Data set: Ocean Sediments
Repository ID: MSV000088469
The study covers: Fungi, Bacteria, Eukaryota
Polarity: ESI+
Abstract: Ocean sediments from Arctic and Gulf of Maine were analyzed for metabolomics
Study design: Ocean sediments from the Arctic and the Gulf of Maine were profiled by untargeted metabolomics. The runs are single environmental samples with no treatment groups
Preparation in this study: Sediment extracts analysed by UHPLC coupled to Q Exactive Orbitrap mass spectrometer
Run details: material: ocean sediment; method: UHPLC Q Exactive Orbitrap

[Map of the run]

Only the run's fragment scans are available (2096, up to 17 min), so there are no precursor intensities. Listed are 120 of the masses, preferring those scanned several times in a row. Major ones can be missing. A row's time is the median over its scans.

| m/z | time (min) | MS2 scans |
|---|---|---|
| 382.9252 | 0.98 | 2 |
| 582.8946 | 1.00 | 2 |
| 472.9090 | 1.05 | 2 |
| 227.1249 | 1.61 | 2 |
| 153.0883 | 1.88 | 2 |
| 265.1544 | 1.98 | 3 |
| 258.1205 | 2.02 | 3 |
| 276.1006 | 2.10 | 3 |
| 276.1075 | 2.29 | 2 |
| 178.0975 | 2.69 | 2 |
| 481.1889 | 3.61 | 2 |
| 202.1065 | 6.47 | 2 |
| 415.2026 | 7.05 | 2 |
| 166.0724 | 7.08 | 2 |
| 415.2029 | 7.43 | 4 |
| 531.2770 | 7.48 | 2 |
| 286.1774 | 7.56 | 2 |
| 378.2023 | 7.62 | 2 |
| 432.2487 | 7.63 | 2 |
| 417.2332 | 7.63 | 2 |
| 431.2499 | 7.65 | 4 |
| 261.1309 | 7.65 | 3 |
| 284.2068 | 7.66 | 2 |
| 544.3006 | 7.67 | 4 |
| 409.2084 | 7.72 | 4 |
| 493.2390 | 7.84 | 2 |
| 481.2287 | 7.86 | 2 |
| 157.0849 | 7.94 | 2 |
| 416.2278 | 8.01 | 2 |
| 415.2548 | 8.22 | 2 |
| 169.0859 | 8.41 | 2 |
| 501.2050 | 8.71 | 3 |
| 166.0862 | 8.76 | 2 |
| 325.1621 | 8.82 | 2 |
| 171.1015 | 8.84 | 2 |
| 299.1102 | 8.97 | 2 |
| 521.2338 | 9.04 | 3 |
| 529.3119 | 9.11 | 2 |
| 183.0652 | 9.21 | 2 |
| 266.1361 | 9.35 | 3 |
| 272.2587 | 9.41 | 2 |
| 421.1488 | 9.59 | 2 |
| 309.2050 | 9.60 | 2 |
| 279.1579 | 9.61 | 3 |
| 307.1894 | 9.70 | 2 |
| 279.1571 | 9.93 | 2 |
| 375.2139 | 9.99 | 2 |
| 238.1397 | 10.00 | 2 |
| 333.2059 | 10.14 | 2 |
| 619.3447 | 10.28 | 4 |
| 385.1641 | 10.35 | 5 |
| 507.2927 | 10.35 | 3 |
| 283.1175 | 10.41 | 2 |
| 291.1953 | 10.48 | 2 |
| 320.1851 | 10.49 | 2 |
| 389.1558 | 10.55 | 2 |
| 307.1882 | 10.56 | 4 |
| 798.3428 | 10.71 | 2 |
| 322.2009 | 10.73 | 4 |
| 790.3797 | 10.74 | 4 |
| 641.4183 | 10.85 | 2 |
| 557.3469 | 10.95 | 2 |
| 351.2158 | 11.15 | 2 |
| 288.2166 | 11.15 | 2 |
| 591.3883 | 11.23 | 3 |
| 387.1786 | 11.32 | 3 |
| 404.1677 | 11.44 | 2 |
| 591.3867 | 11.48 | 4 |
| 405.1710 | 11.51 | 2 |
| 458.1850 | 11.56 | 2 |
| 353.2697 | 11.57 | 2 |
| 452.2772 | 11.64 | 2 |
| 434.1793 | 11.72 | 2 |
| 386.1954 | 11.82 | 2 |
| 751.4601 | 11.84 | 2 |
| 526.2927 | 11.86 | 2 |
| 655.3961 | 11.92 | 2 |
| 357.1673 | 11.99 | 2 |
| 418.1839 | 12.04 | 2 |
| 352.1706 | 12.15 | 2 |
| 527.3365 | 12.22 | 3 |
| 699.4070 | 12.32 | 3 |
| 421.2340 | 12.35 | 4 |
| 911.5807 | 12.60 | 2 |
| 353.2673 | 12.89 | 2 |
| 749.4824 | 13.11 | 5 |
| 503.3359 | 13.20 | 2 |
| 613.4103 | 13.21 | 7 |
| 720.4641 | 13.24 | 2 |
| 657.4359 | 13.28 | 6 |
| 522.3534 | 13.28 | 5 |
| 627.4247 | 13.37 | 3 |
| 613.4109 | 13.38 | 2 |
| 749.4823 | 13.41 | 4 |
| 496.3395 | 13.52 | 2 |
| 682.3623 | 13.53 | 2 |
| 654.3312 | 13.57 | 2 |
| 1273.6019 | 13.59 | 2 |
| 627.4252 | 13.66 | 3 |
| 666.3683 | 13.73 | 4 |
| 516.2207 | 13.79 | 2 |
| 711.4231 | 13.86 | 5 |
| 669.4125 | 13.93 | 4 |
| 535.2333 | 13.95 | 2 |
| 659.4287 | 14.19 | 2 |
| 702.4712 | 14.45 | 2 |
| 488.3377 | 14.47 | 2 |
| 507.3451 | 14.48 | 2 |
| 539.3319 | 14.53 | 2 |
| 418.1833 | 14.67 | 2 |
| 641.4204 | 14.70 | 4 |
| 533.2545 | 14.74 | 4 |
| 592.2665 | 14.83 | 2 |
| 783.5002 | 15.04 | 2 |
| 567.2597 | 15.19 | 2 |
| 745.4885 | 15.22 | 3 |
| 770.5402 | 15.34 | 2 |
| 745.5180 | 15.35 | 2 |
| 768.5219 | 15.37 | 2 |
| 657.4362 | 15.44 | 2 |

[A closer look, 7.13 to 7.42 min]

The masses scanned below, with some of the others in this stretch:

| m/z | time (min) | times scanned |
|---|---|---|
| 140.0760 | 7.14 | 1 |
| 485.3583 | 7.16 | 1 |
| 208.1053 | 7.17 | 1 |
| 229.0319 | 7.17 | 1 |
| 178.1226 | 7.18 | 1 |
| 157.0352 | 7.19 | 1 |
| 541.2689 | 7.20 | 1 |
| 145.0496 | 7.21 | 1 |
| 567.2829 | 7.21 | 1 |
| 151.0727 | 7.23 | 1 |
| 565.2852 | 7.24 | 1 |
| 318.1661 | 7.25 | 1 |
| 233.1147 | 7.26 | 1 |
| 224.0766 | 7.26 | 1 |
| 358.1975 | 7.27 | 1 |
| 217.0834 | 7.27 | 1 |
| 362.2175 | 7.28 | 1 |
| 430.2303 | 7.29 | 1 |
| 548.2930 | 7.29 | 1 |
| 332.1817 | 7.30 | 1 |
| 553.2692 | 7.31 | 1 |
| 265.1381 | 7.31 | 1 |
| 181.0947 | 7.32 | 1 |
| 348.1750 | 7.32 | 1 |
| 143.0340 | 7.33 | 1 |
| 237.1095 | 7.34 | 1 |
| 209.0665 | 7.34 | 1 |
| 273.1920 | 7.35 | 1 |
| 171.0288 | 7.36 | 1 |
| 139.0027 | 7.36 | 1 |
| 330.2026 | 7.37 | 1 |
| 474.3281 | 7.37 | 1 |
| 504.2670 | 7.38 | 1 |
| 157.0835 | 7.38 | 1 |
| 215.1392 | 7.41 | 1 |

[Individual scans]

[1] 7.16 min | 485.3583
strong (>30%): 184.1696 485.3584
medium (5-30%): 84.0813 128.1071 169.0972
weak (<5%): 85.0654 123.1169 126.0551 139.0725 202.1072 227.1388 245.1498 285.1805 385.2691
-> Ion formula probably C26H49N2O6+. Confidence 0.50.
Assigned peaks: 84.0813 = C5H10N+ | 85.0654 = C5H9O+ | 128.1071 = C7H14NO+ | 169.0972 = C8H13N2O2+ | 184.1696 = C11H22NO+ | 485.3584 = C26H49N2O6+ precursor
Possible structures for C26H48N2O6 [M+H]+ (probability): CC1(C)CC(O)CC(C)(C)N1CCOC(=O)CCC(=O)OCCN1C(C)(C)CC(O)CC1(C)C (in silico) 0.16 | something else 0.84

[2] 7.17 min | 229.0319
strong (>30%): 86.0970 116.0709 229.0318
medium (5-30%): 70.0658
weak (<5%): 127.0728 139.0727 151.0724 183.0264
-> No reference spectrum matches. No formula scored well.

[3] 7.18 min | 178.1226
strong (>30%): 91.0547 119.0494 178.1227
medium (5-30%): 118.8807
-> Ion formula C11H16NO+; adduct and structure open. Confidence 1.00.
Assigned peaks: 91.0547 = C7H7+ loss of C4H9NO | 119.0494 = C8H7O+ loss of C3H9N | 178.1227 = C11H16NO+ precursor

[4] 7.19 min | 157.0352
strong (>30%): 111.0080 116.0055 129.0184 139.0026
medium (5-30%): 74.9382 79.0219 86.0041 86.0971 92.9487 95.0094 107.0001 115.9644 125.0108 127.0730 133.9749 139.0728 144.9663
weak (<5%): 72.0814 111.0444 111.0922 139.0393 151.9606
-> Ion formula probably C4H13O2S2+. The call may need more than this one scan. Some main peaks are unassigned, so the spectrum may be mixed.

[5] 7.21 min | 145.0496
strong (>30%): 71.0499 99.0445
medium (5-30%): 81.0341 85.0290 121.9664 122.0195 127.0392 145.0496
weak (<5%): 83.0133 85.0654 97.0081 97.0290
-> Ion formula C6H9O4+; adduct and structure open. Confidence 1.00.
Assigned peaks: 71.0499 = C4H7O+ loss of C2H2O3 | 81.0341 = C5H5O+ loss of CH2O2 + H2O | 85.0290 = C4H5O2+ loss of C2H4O2 | 99.0445 = C5H7O2+ loss of CH2O2 | 127.0392 = C6H7O3+ loss of H2O | 145.0496 = C6H9O4+ precursor

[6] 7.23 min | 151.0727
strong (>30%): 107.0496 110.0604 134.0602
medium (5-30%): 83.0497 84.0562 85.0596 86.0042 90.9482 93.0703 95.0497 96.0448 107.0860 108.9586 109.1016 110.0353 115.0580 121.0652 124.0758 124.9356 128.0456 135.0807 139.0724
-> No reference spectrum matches. No formula scored well. Fragments with one fitting formula: 110.0604 C6H8NO+, 110.0353 C4H4N3O+, 107.0496 C7H7O+, 96.0448 C5H6NO+, 95.0497 C6H7O+, 84.0562 C3H6N3+, 83.0497 C5H7O+.

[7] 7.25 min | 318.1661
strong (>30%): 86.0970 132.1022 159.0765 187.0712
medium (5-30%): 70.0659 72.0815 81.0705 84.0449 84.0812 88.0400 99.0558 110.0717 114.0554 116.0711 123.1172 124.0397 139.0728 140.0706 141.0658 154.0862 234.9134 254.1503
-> Likely formula C13H23N3O6 ([M+H]+, ion C13H24N3O6+). Confidence 0.94.
Assigned peaks: 70.0659 = C4H8N+ | 72.0815 = C4H10N+ | 81.0705 = C6H9+ | 84.0449 = C4H6NO+ | 84.0812 = C5H10N+ | 86.0970 = C5H12N+ | 88.0400 = C3H6NO2+ | 99.0558 = C4H7N2O+ | 110.0717 = C5H8N3+ | 114.0554 = C5H8NO2+ | 116.0711 = C5H10NO2+ | 123.1172 = C9H15+ | 124.0397 = C6H6NO2+ | 132.1022 = C6H14NO2+ | 140.0706 = C7H10NO2+ | 141.0658 = C6H9N2O2+ | 154.0862 = C8H12NO2+ | 159.0765 = C6H11N2O3+ | 187.0712 = C7H11N2O4+ | 254.1503 = C12H20N3O3+ loss of CH2O2 + H2O
Possible structures for C13H23N3O6 [M+H]+ (probability): Glu-Gly-Ile, CCC(C)C(NC(=O)CNC(=O)C(N)CCC(=O)O)C(=O)O 0.09 | Glu-Gly-Leu, CC(C)CC(NC(=O)CNC(=O)C(N)CCC(=O)O)C(=O)O 0.04 | Gly-Glu-Ile, CCC(C)C(NC(=O)C(CCC(=O)O)NC(=O)CN)C(=O)O 0.04 | Gly-Glu-Leu, CC(C)CC(NC(=O)C(CCC(=O)O)NC(=O)CN)C(=O)O 0.03 | something else 0.80

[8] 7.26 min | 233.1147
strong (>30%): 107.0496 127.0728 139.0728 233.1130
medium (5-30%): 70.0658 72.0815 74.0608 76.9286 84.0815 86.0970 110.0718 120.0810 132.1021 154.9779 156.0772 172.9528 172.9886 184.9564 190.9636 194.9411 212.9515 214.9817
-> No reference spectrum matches. Candidate ion formulas, none certain: C10H13N6O+, score 0.21. Fragments with one fitting formula: 156.0772 C6H10N3O2+, 132.1021 C6H14NO2+, 110.0718 C5H8N3+, 107.0496 C7H7O+, 86.0970 C5H12N+, 70.0658 C4H8N+.

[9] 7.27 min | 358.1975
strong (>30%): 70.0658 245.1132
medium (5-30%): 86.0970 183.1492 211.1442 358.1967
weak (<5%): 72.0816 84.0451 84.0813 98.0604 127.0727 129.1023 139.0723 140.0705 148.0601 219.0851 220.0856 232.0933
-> Tentatively Ile-Pro-Glu, CCC(C)C(N)C(=O)N1CCCC1C(=O)NC(CCC(=O)O)C(=O)O or a related isomer (C16H27N3O6, [M+H]+). Confidence 0.53.
Assigned peaks: 70.0658 = C4H8N+ | 84.0813 = C5H10N+ | 86.0970 = C5H12N+ | 183.1492 = C10H19N2O+ | 211.1442 = C11H19N2O2+ | 245.1132 = C10H17N2O5+ | 358.1967 = C16H28N3O6+ precursor
Possible structures for C16H27N3O6 [M+H]+ (probability): Ile-Pro-Glu, CCC(C)C(N)C(=O)N1CCCC1C(=O)NC(CCC(=O)O)C(=O)O 0.13 | Leu-Pro-Glu, CC(C)CC(N)C(=O)N1CCCC1C(=O)NC(CCC(=O)O)C(=O)O 0.10 | something else 0.77

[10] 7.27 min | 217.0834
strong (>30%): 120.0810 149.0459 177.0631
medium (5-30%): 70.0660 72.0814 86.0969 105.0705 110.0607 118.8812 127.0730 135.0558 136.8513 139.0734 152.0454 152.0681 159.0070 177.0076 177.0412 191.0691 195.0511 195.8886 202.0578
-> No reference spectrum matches. No formula scored well. Fragments with one fitting formula: 152.0454 C6H6N3O2+, 149.0459 C6H5N4O+, 110.0607 C6H8NO+, 105.0705 C8H9+, 86.0969 C5H12N+, 72.0814 C4H10N+.

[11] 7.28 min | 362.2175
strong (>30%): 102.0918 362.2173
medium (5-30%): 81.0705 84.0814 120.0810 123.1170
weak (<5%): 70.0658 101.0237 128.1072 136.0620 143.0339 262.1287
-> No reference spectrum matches. Candidate ion formulas, none certain: C17H32NO7+, score 0.79. Assuming C17H32NO7+: assigned product ions: 123.1170 C9H15+, 81.0705 C6H9+.

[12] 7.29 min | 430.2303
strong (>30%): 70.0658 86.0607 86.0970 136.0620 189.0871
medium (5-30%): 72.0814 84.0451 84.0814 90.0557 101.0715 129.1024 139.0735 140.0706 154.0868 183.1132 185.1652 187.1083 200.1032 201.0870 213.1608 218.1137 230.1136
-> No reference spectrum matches. No formula scored well. Fragments with one fitting formula: 154.0868 C8H12NO2+, 140.0706 C7H10NO2+, 136.0620 C5H6N5+, 129.1024 C6H13N2O+, 101.0715 C4H9N2O+, 86.0970 C5H12N+, 86.0607 C4H8NO+, 84.0814 C5H10N+, 84.0451 C4H6NO+, 72.0814 C4H10N+.

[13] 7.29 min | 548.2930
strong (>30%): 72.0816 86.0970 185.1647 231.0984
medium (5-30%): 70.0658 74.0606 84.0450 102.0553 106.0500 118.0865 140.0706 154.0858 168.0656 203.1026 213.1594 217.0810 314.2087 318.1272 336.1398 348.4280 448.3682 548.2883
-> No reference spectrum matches. No formula scored well. Fragments with one fitting formula: 168.0656 C8H10NO3+, 140.0706 C7H10NO2+, 118.0865 C5H12NO2+, 106.0500 C3H8NO3+, 102.0553 C4H8NO2+, 86.0970 C5H12N+, 84.0450 C4H6NO+, 74.0606 C3H8NO+.

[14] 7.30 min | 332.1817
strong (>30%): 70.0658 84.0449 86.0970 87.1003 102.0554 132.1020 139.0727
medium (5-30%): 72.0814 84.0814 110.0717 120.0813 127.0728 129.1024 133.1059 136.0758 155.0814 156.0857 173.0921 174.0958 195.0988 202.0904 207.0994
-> Ion formula probably C14H26N3O6+. Confidence 0.59.
Assigned peaks: 70.0658 = C4H8N+ | 72.0814 = C4H10N+ | 84.0449 = C4H6NO+ | 84.0814 = C5H10N+ | 86.0970 = C5H12N+ | 102.0554 = C4H8NO2+ | 110.0717 = C5H8N3+ | 120.0813 = C8H10N+ | 129.1024 = C6H13N2O+ | 132.1020 = C6H14NO2+ | 136.0758 = C8H10NO+ | 155.0814 = C7H11N2O2+ | 173.0921 = C7H13N2O3+ | 195.0988 = C6H15N2O5+
Possible structures for C14H25N3O6 [M+H]+ (probability): Glu-Ala-Ile, CCC(C)C(NC(=O)C(C)NC(=O)C(N)CCC(=O)O)C(=O)O 0.08 | Ala-Glu-Ile, CCC(C)C(NC(=O)C(CCC(=O)O)NC(=O)C(C)N)C(=O)O 0.07 | Glu-Ala-Leu, CC(C)CC(NC(=O)C(C)NC(=O)C(N)CCC(=O)O)C(=O)O 0.06 | something else 0.79

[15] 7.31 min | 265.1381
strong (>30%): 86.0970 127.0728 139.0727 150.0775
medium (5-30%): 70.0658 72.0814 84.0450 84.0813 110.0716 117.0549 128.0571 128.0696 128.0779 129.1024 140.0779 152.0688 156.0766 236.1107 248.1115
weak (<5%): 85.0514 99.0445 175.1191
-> Tentatively Nc1nc(N)nc(NCNc2nc(N)nc(N)n2)n1 or a related isomer (C7H12N12, [M+H]+). Confidence 0.51.
Possible structures for C7H12N12 [M+H]+ (probability): Nc1nc(N)nc(NCNc2nc(N)nc(N)n2)n1 0.44 | something else 0.56

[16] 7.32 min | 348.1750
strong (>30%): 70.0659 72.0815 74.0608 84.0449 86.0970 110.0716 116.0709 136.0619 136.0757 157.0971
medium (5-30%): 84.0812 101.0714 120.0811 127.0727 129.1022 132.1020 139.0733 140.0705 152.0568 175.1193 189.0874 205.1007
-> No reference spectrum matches. No formula scored well. Fragments with one fitting formula: 157.0971 C7H13N2O2+, 140.0705 C7H10NO2+, 136.0757 C8H10NO+, 136.0619 C5H6N5+, 132.1020 C6H14NO2+, 129.1022 C6H13N2O+, 120.0811 C8H10N+, 116.0709 C5H10NO2+, 110.0716 C5H8N3+, 101.0714 C4H9N2O+, 86.0970 C5H12N+, 84.0812 C5H10N+, 84.0449 C4H6NO+.

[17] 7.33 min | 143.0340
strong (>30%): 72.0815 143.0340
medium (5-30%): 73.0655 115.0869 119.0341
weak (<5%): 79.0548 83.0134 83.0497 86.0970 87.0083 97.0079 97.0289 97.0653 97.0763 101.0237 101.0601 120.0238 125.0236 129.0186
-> Ion formula C6H7O4+; adduct and structure open. A better scan would help confirm this.

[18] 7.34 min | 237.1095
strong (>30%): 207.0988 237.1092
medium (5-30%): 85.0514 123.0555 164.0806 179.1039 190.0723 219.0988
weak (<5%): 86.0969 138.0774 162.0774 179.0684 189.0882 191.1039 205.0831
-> Best formula C9H12N6O2 as [M+H]+; not identified further.
Assigned peaks: 123.0555 = C6H7N2O+ | 179.1039 = C7H11N6+ loss of C2H2O2 | 190.0723 = C8H8N5O+ loss of CH5NO | 205.0831 = C8H9N6O+ loss of CH4O | 207.0988 = C8H11N6O+ loss of CH2O | 219.0988 = C9H11N6O+ loss of H2O | 237.1092 = C9H13N6O2+ precursor

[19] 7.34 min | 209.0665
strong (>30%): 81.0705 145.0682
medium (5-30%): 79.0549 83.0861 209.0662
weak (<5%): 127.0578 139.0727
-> Likely formula C8H16O2S2 ([M+H]+, ion C8H17O2S2+). Confidence 0.74.
Assigned peaks: 79.0549 = C6H7+ | 81.0705 = C6H9+ | 83.0861 = C6H11+ | 127.0578 = C7H11S+ | 145.0682 = C7H13OS+ loss of CH4OS | 209.0662 = C8H17O2S2+ precursor

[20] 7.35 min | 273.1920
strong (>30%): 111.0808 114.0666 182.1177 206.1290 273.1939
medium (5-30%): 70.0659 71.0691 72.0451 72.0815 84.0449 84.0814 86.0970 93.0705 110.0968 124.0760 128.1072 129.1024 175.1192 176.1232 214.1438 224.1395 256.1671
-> Ion formula probably C12H25N4O3+. Confidence 0.76.
Assigned peaks: 70.0659 = C4H8N+ | 72.0451 = C3H6NO+ | 72.0815 = C4H10N+ | 84.0449 = C4H6NO+ | 84.0814 = C5H10N+ | 86.0970 = C5H12N+ | 93.0705 = C7H9+ | 110.0968 = C7H12N+ | 111.0808 = C7H11O+ | 114.0666 = C4H8N3O+ | 124.0760 = C7H10NO+ | 128.1072 = C7H14NO+ | 129.1024 = C6H13N2O+ | 175.1192 = C6H15N4O2+ loss of C6H10O | 182.1177 = C10H16NO2+ loss of C2H9N3O | 206.1290 = C11H16N3O+ | 214.1438 = C11H20NO3+ loss of CH5N3 | 224.1395 = C11H18N3O2+ | 273.1939 = C12H25N4O3+ precursor

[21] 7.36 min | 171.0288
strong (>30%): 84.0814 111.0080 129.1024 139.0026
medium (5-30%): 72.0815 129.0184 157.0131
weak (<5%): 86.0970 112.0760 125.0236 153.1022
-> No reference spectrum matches. No formula scored well. Precursor loses CH4O to 139.0026, C2H2O to 129.0184, C2H4O2 to 111.0080. Fragments with one fitting formula: 129.0184 C5H5O4+, 111.0080 C5H3O3+.

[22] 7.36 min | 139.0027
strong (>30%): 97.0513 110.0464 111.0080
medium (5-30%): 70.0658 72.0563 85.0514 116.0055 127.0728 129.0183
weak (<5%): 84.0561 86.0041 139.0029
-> Ion formula C6H3O4+; adduct and structure open.

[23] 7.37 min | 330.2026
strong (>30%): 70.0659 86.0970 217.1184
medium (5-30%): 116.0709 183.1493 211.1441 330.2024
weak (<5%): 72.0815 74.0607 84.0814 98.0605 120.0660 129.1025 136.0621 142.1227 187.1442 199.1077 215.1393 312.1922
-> Tentatively Ile-Pro-Thr, CCC(C)C(N)C(=O)N1CCCC1C(=O)NC(C(=O)O)C(C)O or a related isomer (C15H27N3O5, [M+H]+). Confidence 0.62.
Assigned peaks: 70.0659 = C4H8N+ | 86.0970 = C5H12N+ | 116.0709 = C5H10NO2+ | 183.1493 = C10H19N2O+ | 211.1441 = C11H19N2O2+ | 217.1184 = C9H17N2O4+ | 330.2024 = C15H28N3O5+ precursor

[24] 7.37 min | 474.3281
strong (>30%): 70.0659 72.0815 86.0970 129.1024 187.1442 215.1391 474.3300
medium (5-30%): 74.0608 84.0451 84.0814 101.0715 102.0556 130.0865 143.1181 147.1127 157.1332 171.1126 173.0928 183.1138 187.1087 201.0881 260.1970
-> Likely formula C22H43N5O6 ([M+H]+, ion C22H44N5O6+). Confidence 0.94.
Assigned peaks: 70.0659 = C4H8N+ | 72.0815 = C4H10N+ | 74.0608 = C3H8NO+ | 84.0451 = C4H6NO+ | 84.0814 = C5H10N+ | 86.0970 = C5H12N+ | 101.0715 = C4H9N2O+ | 102.0556 = C4H8NO2+ | 129.1024 = C6H13N2O+ | 130.0865 = C6H12NO2+ | 143.1181 = C7H15N2O+ | 147.1127 = C6H15N2O2+ | 157.1332 = C8H17N2O+ | 171.1126 = C8H15N2O2+ | 173.0928 = C7H13N2O3+ | 183.1138 = C9H15N2O2+ | 187.1087 = C8H15N2O3+ | 187.1442 = C9H19N2O2+ | 201.0881 = C8H13N2O4+ | 215.1391 = C10H19N2O3+ | 260.1970 = C12H26N3O3+ | 474.3300 = C22H44N5O6+ precursor

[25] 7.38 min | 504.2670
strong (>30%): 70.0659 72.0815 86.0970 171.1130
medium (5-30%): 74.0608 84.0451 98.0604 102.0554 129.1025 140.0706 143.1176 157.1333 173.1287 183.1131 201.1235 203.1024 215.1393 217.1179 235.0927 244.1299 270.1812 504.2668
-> Ion formula probably C21H38N5O9+. Confidence 0.59.
Assigned peaks: 70.0659 = C4H8N+ | 72.0815 = C4H10N+ | 74.0608 = C3H8NO+ | 84.0451 = C4H6NO+ | 86.0970 = C5H12N+ | 98.0604 = C5H8NO+ | 102.0554 = C4H8NO2+ | 129.1025 = C6H13N2O+ | 140.0706 = C7H10NO2+ | 143.1176 = C7H15N2O+ | 157.1333 = C8H17N2O+ | 171.1130 = C8H15N2O2+ | 173.1287 = C8H17N2O2+ | 183.1131 = C9H15N2O2+ | 201.1235 = C9H17N2O3+ | 203.1024 = C8H15N2O4+ | 215.1393 = C10H19N2O3+ | 217.1179 = C9H17N2O4+ | 235.0927 = C8H15N2O6+ | 244.1299 = C10H18N3O4+ | 270.1812 = C13H24N3O3+ | 504.2668 = C21H38N5O9+ precursor

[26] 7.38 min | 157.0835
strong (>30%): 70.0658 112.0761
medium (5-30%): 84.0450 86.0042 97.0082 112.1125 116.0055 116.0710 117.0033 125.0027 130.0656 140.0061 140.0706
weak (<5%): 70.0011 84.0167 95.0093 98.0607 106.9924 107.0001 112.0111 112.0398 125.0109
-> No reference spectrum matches. No formula scored well. Fragments with one fitting formula: 116.0710 C5H10NO2+, 112.0761 C6H10NO+, 84.0450 C4H6NO+.

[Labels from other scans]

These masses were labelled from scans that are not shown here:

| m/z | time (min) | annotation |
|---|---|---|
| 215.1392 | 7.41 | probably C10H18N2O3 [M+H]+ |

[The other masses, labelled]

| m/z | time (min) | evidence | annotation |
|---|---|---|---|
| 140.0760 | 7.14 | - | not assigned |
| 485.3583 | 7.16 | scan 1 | tentatively C26H49N2O6+ |
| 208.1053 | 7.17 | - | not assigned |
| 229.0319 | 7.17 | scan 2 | not assigned |
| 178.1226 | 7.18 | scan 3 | C11H16NO+ |
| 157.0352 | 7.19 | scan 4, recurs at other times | tentatively C4H13O2S2+ (the spectrum may be mixed) (perhaps background, or a peak's tail) |
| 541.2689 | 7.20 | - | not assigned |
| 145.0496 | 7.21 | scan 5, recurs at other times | C6H9O4+ (perhaps background, or a peak's tail) |
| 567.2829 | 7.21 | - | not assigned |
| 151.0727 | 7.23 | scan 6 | not assigned |
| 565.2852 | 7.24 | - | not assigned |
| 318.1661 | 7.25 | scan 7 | probably C13H23N3O6 [M+H]+ |
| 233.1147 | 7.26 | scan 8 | not assigned |
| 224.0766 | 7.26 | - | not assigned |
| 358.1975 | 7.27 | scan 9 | tentatively Ile-Pro-Glu or an isomer, C16H27N3O6 [M+H]+ |
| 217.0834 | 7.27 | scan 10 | not assigned |
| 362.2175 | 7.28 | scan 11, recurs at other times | not assigned (perhaps background, or a peak's tail) |
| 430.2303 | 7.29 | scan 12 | not assigned |
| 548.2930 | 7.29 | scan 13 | not assigned |
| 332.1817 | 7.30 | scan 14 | tentatively C14H26N3O6+ |
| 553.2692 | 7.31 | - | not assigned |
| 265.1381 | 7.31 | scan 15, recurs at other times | tentatively Nc1nc(N)nc(NCNc2nc(N)nc(N)n2)n1 or an isomer, C7H12N12 [M+H]+, usually a lab contaminant (perhaps background, or a peak's tail) |
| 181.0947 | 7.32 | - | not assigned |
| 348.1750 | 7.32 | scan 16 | not assigned |
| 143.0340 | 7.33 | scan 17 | probably C6H7O4+ |
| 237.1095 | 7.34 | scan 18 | probably C9H12N6O2 [M+H]+ |
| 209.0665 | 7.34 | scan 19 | probably C8H16O2S2 [M+H]+ |
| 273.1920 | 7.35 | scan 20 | tentatively C12H25N4O3+ |
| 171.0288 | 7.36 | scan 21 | not assigned |
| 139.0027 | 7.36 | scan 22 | probably C6H3O4+ |
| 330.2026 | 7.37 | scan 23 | tentatively Ile-Pro-Thr or an isomer, C15H27N3O5 [M+H]+ |
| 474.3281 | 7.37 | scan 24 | probably C22H43N5O6 [M+H]+ |
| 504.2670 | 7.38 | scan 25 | tentatively C21H38N5O9+ |
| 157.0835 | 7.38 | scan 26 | not assigned |